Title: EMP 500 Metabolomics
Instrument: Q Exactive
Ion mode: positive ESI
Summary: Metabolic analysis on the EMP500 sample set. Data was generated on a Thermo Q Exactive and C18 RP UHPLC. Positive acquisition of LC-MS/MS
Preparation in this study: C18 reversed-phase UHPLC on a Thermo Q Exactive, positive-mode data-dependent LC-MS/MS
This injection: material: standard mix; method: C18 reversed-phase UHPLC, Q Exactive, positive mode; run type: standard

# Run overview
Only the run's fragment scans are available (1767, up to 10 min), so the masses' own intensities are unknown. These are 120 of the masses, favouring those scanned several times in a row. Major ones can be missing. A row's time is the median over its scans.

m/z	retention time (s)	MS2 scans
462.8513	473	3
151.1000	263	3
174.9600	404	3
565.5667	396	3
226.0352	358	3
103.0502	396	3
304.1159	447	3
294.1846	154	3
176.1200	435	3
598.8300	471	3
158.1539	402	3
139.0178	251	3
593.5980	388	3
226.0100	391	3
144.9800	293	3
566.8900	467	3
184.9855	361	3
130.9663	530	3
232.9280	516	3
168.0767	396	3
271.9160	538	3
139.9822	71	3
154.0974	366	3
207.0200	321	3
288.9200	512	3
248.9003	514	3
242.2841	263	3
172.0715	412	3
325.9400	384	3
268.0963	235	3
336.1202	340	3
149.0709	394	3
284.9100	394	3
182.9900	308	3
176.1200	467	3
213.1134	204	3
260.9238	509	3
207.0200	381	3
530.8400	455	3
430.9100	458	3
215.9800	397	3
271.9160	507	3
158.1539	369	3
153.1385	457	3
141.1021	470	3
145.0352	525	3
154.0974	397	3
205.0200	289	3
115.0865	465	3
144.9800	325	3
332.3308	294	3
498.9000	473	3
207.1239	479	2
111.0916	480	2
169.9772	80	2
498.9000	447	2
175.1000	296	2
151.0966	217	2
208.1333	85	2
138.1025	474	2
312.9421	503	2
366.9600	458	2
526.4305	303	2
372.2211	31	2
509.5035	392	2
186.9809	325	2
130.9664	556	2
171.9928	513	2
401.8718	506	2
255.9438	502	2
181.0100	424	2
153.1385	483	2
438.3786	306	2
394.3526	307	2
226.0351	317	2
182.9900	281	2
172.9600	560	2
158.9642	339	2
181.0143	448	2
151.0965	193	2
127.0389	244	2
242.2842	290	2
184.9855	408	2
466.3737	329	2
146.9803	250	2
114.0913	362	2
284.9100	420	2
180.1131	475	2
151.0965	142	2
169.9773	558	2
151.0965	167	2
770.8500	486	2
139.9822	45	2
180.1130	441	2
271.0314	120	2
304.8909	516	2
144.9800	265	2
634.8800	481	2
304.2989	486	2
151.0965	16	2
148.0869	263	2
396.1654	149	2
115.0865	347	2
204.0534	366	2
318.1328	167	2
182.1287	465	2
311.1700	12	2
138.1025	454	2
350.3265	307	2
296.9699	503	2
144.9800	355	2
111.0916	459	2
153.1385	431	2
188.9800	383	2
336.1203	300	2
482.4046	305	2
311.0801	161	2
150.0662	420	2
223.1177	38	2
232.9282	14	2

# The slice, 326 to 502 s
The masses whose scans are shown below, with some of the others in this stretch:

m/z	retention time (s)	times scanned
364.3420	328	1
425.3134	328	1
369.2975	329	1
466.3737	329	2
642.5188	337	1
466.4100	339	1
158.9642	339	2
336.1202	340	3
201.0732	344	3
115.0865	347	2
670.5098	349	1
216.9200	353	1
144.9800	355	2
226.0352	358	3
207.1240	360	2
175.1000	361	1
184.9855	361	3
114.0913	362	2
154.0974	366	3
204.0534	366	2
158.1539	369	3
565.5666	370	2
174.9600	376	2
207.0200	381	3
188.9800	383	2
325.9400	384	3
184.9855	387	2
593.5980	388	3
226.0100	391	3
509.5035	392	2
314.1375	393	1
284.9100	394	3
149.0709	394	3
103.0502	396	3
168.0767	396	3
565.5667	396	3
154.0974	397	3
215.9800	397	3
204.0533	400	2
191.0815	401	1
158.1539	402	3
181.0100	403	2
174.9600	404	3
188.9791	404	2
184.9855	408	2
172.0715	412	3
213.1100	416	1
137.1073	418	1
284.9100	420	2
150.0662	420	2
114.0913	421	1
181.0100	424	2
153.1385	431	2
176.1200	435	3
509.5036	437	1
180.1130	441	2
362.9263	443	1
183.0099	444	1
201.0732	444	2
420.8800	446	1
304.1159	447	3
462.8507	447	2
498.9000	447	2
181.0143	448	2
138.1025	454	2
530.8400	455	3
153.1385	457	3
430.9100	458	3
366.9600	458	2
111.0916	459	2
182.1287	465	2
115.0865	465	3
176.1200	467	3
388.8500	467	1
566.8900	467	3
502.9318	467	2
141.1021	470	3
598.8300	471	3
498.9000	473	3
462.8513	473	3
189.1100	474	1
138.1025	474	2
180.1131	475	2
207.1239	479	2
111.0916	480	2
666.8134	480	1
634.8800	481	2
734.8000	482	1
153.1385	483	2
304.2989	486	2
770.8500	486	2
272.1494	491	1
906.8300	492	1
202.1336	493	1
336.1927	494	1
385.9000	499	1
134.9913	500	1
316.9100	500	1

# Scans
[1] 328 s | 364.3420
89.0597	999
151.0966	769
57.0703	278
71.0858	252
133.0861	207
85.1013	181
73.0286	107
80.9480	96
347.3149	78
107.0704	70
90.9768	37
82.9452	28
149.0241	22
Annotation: Likely 2-[2-(2-tetradecoxyethoxy)ethoxy]ethanol, CCCCCCCCCCCCCCOCCOCCOCCO or a close isomer (C20H42O4, [M+NH4]+). (p = 0.71). Class: Organooxygen compounds.
Annotated peaks: m/z 57.0703 C4H9+; m/z 71.0858 C5H11+; m/z 73.0286 C3H5O2+; m/z 85.1013 C6H13+; m/z 107.0704 C4H11O3+; m/z 151.0966 C6H15O4+; m/z 347.3149 C20H43O4+ (NH3 lost)

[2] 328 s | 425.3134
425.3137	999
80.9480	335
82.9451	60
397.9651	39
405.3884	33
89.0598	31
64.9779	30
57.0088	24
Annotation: Composition C25H42N2NaO2+; not identified further. Another ion of the same compound would help confirm this.

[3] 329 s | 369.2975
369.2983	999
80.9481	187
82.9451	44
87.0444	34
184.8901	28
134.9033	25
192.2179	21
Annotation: Comes out with scan 1, and together they fit one molecule, C20H42O4, as [M+NH4]+ there and [M+Na]+ here. That would make the ion C20H42NaO4+.

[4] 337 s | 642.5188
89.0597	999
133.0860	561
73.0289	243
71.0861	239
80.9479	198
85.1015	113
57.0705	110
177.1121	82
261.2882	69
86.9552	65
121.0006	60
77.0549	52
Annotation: [M+NH4]+ of C33H68O10; a weak lead is CCCCCCCCCCCCCCCOCCOCCOCCOCCOCCOCCOCCOCCOCCO or something close to it. (p = 0.57). Class: Organooxygen compounds.
Annotated peaks: m/z 57.0705 C4H9+; m/z 71.0861 C5H11+; m/z 73.0289 C3H5O2+; m/z 85.1015 C6H13+; m/z 89.0597 C4H9O2+; m/z 133.0860 C6H13O3+; m/z 177.1121 C8H17O4+

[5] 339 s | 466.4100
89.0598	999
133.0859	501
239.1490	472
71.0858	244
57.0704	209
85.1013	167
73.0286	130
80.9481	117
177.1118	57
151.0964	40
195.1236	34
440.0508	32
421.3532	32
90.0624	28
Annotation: [M+NH4]+ of C25H52O6; a weak lead is CCCCCCCCCCCCCCCOCCOCCOCCOCCOCCO or something close to it. (p = 0.51). Class: Organooxygen compounds.
Ranked candidates for C25H52O6 [M+NH4]+: CCCCCCCCCCCCCCCOCCOCCOCCOCCOCCO 0.36; other 0.64
Annotated peaks: m/z 57.0704 C4H9+; m/z 71.0858 C5H11+; m/z 73.0286 C3H5O2+; m/z 85.1013 C6H13+; m/z 239.1490 C10H23O6+

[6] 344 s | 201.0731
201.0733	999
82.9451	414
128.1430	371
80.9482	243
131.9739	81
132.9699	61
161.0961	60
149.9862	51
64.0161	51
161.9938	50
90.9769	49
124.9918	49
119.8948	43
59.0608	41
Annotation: Reads as inorganic or metal-containing ion. A better scan would help confirm this. (p = 0.78)

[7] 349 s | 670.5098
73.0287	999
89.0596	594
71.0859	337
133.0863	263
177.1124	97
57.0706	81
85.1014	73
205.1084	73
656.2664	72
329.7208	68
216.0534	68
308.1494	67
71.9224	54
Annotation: C34H72NO11+; most likely C34H68O11 as [M+NH4]+. No structure assigned. (p = 0.75).
Annotated peaks: m/z 57.0706 C4H9+; m/z 71.0859 C5H11+; m/z 73.0287 C3H5O2+; m/z 85.1014 C6H13+; m/z 89.0596 C4H9O2+; m/z 133.0863 C6H13O3+; m/z 177.1124 C8H17O4+; m/z 308.1494 C16H22NO5+

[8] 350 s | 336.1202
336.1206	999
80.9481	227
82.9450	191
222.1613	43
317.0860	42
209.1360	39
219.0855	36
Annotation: Tentative composition C18H19NNaO4+. A better scan would help confirm this.

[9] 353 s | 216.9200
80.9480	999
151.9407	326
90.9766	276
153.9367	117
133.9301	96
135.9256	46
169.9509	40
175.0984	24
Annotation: Reads as inorganic or metal-containing ion. (p = 0.80)

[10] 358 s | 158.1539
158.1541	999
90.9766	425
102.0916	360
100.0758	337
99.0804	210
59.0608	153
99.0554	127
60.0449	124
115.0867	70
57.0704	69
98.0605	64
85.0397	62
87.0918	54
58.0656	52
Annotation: C9H20NO+; most likely C9H19NO as [M+H]+. No structure assigned. (p = 0.85).
Annotated peaks: m/z 57.0704 C4H9+; m/z 58.0656 C3H8N+; m/z 60.0449 C2H6NO+ (C7H14 lost); m/z 99.0804 C6H11O+ (C3H9N lost); m/z 100.0758 C5H10NO+ (C4H10 lost); m/z 102.0916 C5H12NO+ (C4H8 lost); m/z 158.1541 C9H20NO+ (precursor)

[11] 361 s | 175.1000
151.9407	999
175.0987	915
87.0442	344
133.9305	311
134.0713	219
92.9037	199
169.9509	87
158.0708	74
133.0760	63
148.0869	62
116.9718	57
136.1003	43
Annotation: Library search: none. No formula scored well.

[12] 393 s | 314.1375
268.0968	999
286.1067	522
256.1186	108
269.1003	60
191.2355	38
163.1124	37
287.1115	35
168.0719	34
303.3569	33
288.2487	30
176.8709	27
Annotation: [M+H]+ of C18H19NO4; best candidate, uncertain: Coumarin 314, CCOC(=O)c1cc2cc3c4c(c2oc1=O)CCCN4CCC3. (p = 0.70).
Ranked candidates for C18H19NO4 [M+H]+: Coumarin 314, CCOC(=O)c1cc2cc3c4c(c2oc1=O)CCCN4CCC3 0.70; other 0.30
Annotated peaks: m/z 268.0968 C16H14NO3+ (C2H6O lost); m/z 286.1067 C16H16NO4+ (C2H4 lost)

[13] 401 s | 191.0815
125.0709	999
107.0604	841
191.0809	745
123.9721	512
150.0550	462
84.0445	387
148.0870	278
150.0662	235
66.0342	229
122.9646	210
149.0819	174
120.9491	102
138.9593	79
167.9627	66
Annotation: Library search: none. No formula scored well. Fragments with one fitting formula: 107.0604 C6H7N2+, 84.0445 C4H6NO+, 66.0342 C4H4N+. Commonly read as 84.0445 (glutamate or glutamine fragment), though other structures fit.

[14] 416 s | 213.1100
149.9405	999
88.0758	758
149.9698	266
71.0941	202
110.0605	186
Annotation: Reads as inorganic or metal-containing ion. A better scan would help confirm this. (p = 0.76)

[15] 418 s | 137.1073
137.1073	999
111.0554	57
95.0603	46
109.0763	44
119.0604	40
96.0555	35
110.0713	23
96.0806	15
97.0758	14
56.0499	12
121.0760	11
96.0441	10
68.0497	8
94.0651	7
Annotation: Composition C8H13N2+; not identified further.

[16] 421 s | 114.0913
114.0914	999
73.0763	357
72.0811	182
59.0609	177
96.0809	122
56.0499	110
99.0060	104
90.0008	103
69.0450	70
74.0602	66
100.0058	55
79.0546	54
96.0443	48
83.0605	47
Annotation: C6H12NO+; most likely C6H11NO as [M+H]+. No structure assigned.

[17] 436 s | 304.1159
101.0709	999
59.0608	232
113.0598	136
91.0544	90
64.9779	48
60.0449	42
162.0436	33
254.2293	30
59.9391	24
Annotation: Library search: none. No formula scored well. Fragments with one fitting formula: 101.0709 C4H9N2O+, 91.0544 C7H7+, 59.0608 C2H7N2+.

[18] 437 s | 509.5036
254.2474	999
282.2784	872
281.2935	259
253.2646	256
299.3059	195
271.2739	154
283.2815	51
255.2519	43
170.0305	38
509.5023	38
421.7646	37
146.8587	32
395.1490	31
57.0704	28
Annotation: Likely N-[2-(tetradecanoylamino)ethyl]hexadecanamide, CCCCCCCCCCCCCCCC(=O)NCCNC(=O)CCCCCCCCCCCCC or a close isomer (C32H64N2O2, [M+H]+). (p = 0.78). Class: Fatty Acyls.
Annotated peaks: m/z 253.2646 C16H33N2+; m/z 254.2474 C16H32NO+; m/z 271.2739 C16H35N2O+; m/z 281.2935 C18H37N2+; m/z 282.2784 C18H36NO+; m/z 299.3059 C18H39N2O+; m/z 509.5023 C32H65N2O2+ (precursor)

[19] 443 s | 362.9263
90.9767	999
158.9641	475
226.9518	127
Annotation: Reads as salt cluster ion. (p = 0.94)

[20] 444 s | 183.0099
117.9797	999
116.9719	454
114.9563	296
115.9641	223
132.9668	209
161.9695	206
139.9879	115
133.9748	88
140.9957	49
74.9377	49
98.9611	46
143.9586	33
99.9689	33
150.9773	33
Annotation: Reads as inorganic or metal-containing ion. (p = 0.80)

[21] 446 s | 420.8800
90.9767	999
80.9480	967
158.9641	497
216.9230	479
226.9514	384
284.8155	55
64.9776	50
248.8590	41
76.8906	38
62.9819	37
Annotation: Reads as inorganic or metal-containing ion. (p = 0.80)

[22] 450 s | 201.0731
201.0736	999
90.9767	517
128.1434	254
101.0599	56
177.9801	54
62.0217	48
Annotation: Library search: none. No formula scored well. Fragments with one fitting formula: 101.0599 C5H9O2+.

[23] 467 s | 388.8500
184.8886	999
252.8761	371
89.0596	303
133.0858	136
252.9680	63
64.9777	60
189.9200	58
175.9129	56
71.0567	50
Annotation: Reads as inorganic or metal-containing ion. (p = 0.80)

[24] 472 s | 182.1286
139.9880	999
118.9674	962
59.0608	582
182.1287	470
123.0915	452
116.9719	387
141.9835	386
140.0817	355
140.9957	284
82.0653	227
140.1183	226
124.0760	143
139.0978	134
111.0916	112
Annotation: Composition C9H16N3O+; not identified further. Another ion of the same compound would help confirm this.

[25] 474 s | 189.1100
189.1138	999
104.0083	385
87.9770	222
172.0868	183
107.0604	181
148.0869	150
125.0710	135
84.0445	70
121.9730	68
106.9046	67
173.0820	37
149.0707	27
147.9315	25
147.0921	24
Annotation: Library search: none. No formula scored well. Fragments with one fitting formula: 107.0604 C6H7N2+.

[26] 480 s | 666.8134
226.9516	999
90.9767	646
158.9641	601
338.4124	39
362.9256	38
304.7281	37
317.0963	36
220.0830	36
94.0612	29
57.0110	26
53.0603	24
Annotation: Reads as inorganic or metal-containing ion. (p = 0.80)

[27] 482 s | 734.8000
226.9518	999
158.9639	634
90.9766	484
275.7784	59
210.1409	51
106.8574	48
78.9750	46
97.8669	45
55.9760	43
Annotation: Reads as salt cluster ion (C8H4O10Cl2F12Na6K+). (p = 0.60)

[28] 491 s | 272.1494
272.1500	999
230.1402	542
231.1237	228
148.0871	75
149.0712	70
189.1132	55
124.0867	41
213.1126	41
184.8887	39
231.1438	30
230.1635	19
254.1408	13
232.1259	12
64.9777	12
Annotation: Tentative composition C14H18N5O+. Another ion of the same compound would help confirm this. (p = 0.89).
Annotated peaks: m/z 124.0867 C6H10N3+; m/z 148.0871 C8H10N3+; m/z 149.0712 C8H9N2O+; m/z 189.1132 C10H13N4+ (C4H5NO lost); m/z 213.1126 C12H13N4+ (C2H5NO lost); m/z 230.1402 C12H16N5+ (C2H2O lost); m/z 231.1237 C12H15N4O+ (C2H3N lost); m/z 272.1500 C14H18N5O+ (precursor)

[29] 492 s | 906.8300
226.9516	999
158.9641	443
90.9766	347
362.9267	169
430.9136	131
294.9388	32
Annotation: Reads as salt cluster ion. A better scan would help confirm this. (p = 0.87)

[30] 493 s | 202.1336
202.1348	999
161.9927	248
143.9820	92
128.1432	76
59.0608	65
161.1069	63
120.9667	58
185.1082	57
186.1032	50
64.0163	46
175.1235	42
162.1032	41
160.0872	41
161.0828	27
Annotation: Tentative composition C12H16N3+. A better scan would help confirm this.

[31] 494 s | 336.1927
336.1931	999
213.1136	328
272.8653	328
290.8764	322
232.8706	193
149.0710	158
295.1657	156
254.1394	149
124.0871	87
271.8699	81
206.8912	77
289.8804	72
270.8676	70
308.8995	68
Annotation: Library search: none. No formula scored well.

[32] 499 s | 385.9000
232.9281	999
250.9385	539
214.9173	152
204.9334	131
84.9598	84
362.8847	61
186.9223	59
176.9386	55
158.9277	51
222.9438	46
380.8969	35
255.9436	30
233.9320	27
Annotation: Reads as inorganic or metal-containing ion. (p = 0.80)

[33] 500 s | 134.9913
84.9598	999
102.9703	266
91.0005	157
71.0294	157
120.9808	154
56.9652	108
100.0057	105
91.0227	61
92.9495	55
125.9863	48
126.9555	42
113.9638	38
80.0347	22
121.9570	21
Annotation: Reads as inorganic or metal-containing ion. (p = 0.80)

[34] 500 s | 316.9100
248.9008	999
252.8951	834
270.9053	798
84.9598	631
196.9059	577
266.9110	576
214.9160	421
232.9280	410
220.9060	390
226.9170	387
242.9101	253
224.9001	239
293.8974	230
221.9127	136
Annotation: Reads as inorganic or metal-containing ion. (p = 0.80)

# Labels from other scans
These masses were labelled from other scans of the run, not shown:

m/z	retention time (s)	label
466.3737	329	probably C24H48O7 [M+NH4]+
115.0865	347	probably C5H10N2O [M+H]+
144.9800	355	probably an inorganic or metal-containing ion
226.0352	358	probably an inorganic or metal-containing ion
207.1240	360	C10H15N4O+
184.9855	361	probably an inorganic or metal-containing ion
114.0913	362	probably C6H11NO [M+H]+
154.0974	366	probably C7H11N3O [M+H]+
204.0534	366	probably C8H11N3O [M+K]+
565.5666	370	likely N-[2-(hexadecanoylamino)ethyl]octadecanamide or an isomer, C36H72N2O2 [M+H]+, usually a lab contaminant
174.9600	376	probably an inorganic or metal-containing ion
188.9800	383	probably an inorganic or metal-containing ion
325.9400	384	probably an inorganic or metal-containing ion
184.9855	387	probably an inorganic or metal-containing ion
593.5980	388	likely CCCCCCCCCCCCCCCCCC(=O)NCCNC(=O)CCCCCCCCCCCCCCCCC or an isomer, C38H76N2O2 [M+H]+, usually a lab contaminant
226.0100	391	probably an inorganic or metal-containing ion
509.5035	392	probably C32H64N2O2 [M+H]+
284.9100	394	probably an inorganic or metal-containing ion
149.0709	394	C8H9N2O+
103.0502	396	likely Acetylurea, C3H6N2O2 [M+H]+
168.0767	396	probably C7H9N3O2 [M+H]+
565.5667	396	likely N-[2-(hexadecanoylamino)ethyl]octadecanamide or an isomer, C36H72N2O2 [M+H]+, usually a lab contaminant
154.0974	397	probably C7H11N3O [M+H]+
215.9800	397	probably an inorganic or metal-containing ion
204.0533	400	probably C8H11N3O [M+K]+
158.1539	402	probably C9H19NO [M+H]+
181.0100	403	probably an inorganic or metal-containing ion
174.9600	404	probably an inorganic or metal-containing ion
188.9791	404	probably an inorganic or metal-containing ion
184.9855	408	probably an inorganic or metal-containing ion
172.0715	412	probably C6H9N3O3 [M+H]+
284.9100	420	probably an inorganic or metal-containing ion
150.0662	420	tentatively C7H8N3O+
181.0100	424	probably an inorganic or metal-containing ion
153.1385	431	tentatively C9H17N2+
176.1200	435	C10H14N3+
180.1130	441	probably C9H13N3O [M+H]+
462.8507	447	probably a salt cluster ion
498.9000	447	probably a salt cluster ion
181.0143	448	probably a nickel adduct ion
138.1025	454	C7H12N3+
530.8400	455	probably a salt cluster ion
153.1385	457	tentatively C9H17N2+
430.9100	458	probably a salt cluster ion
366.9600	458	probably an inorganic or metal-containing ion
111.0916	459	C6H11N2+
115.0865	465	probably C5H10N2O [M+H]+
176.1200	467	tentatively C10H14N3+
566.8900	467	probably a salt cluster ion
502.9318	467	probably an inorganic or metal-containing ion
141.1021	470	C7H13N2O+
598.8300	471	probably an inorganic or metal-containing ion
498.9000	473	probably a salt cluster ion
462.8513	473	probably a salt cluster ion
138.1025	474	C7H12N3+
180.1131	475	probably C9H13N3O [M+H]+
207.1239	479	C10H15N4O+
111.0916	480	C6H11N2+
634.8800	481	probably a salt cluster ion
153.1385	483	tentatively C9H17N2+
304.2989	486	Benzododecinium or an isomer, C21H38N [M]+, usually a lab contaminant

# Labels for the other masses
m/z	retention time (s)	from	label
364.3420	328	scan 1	likely 2-[2-(2-tetradecoxyethoxy)ethoxy]ethanol or an isomer, C20H42O4 [M+NH4]+, usually a lab contaminant
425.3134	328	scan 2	probably C25H42N2NaO2+
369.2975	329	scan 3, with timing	probably [M+Na]+ of the molecule that gives 364.3420 (likely 2-[2-(2-tetradecoxyethoxy)ethoxy]ethanol or an isomer), usually a lab contaminant
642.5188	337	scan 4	tentatively CCCCCCCCCCCCCCCOCCOCCOCCOCCOCCOCCOCCOCCOCCO or an isomer, C33H68O10 [M+NH4]+, usually a lab contaminant
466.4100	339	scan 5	tentatively CCCCCCCCCCCCCCCOCCOCCOCCOCCOCCO or an isomer, C25H52O6 [M+NH4]+, usually a lab contaminant
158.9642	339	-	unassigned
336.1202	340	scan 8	tentatively C18H19NNaO4+
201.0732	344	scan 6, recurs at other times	probably an inorganic or metal-containing ion (perhaps background, or a peak's tail)
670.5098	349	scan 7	probably C34H68O11 [M+NH4]+
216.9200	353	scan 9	probably an inorganic or metal-containing ion
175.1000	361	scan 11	unassigned
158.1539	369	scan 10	probably C9H19NO [M+H]+
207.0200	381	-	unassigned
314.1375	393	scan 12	tentatively Coumarin 314, C18H19NO4 [M+H]+, usually a lab contaminant
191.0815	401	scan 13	unassigned
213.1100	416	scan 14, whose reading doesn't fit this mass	unassigned
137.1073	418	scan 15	probably C8H13N2+
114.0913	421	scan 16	probably C6H11NO [M+H]+
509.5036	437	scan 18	likely N-[2-(tetradecanoylamino)ethyl]hexadecanamide or an isomer, C32H64N2O2 [M+H]+, usually a lab contaminant
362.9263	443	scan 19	probably a salt cluster ion
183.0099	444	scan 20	probably an inorganic or metal-containing ion
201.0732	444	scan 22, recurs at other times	unassigned (perhaps background, or a peak's tail)
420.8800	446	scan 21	probably an inorganic or metal-containing ion
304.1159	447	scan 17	unassigned
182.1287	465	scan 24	probably C9H16N3O+
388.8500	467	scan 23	probably an inorganic or metal-containing ion
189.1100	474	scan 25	unassigned
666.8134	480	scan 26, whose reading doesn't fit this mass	unassigned
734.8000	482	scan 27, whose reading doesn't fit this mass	unassigned
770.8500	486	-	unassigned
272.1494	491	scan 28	tentatively C14H18N5O+
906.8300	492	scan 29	probably a salt cluster ion
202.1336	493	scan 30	tentatively C12H16N3+
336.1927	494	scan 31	unassigned
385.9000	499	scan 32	probably an inorganic or metal-containing ion
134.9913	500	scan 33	probably an inorganic or metal-containing ion
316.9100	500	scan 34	probably an inorganic or metal-containing ion

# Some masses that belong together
- At 328 s, 2 masses probably come from one molecule, likely 2-[2-(2-tetradecoxyethoxy)ethoxy]ethanol or an isomer (C20H42O4), usually a lab contaminant: 364.3420 [M+NH4]+ and 369.2975 [M+Na]+.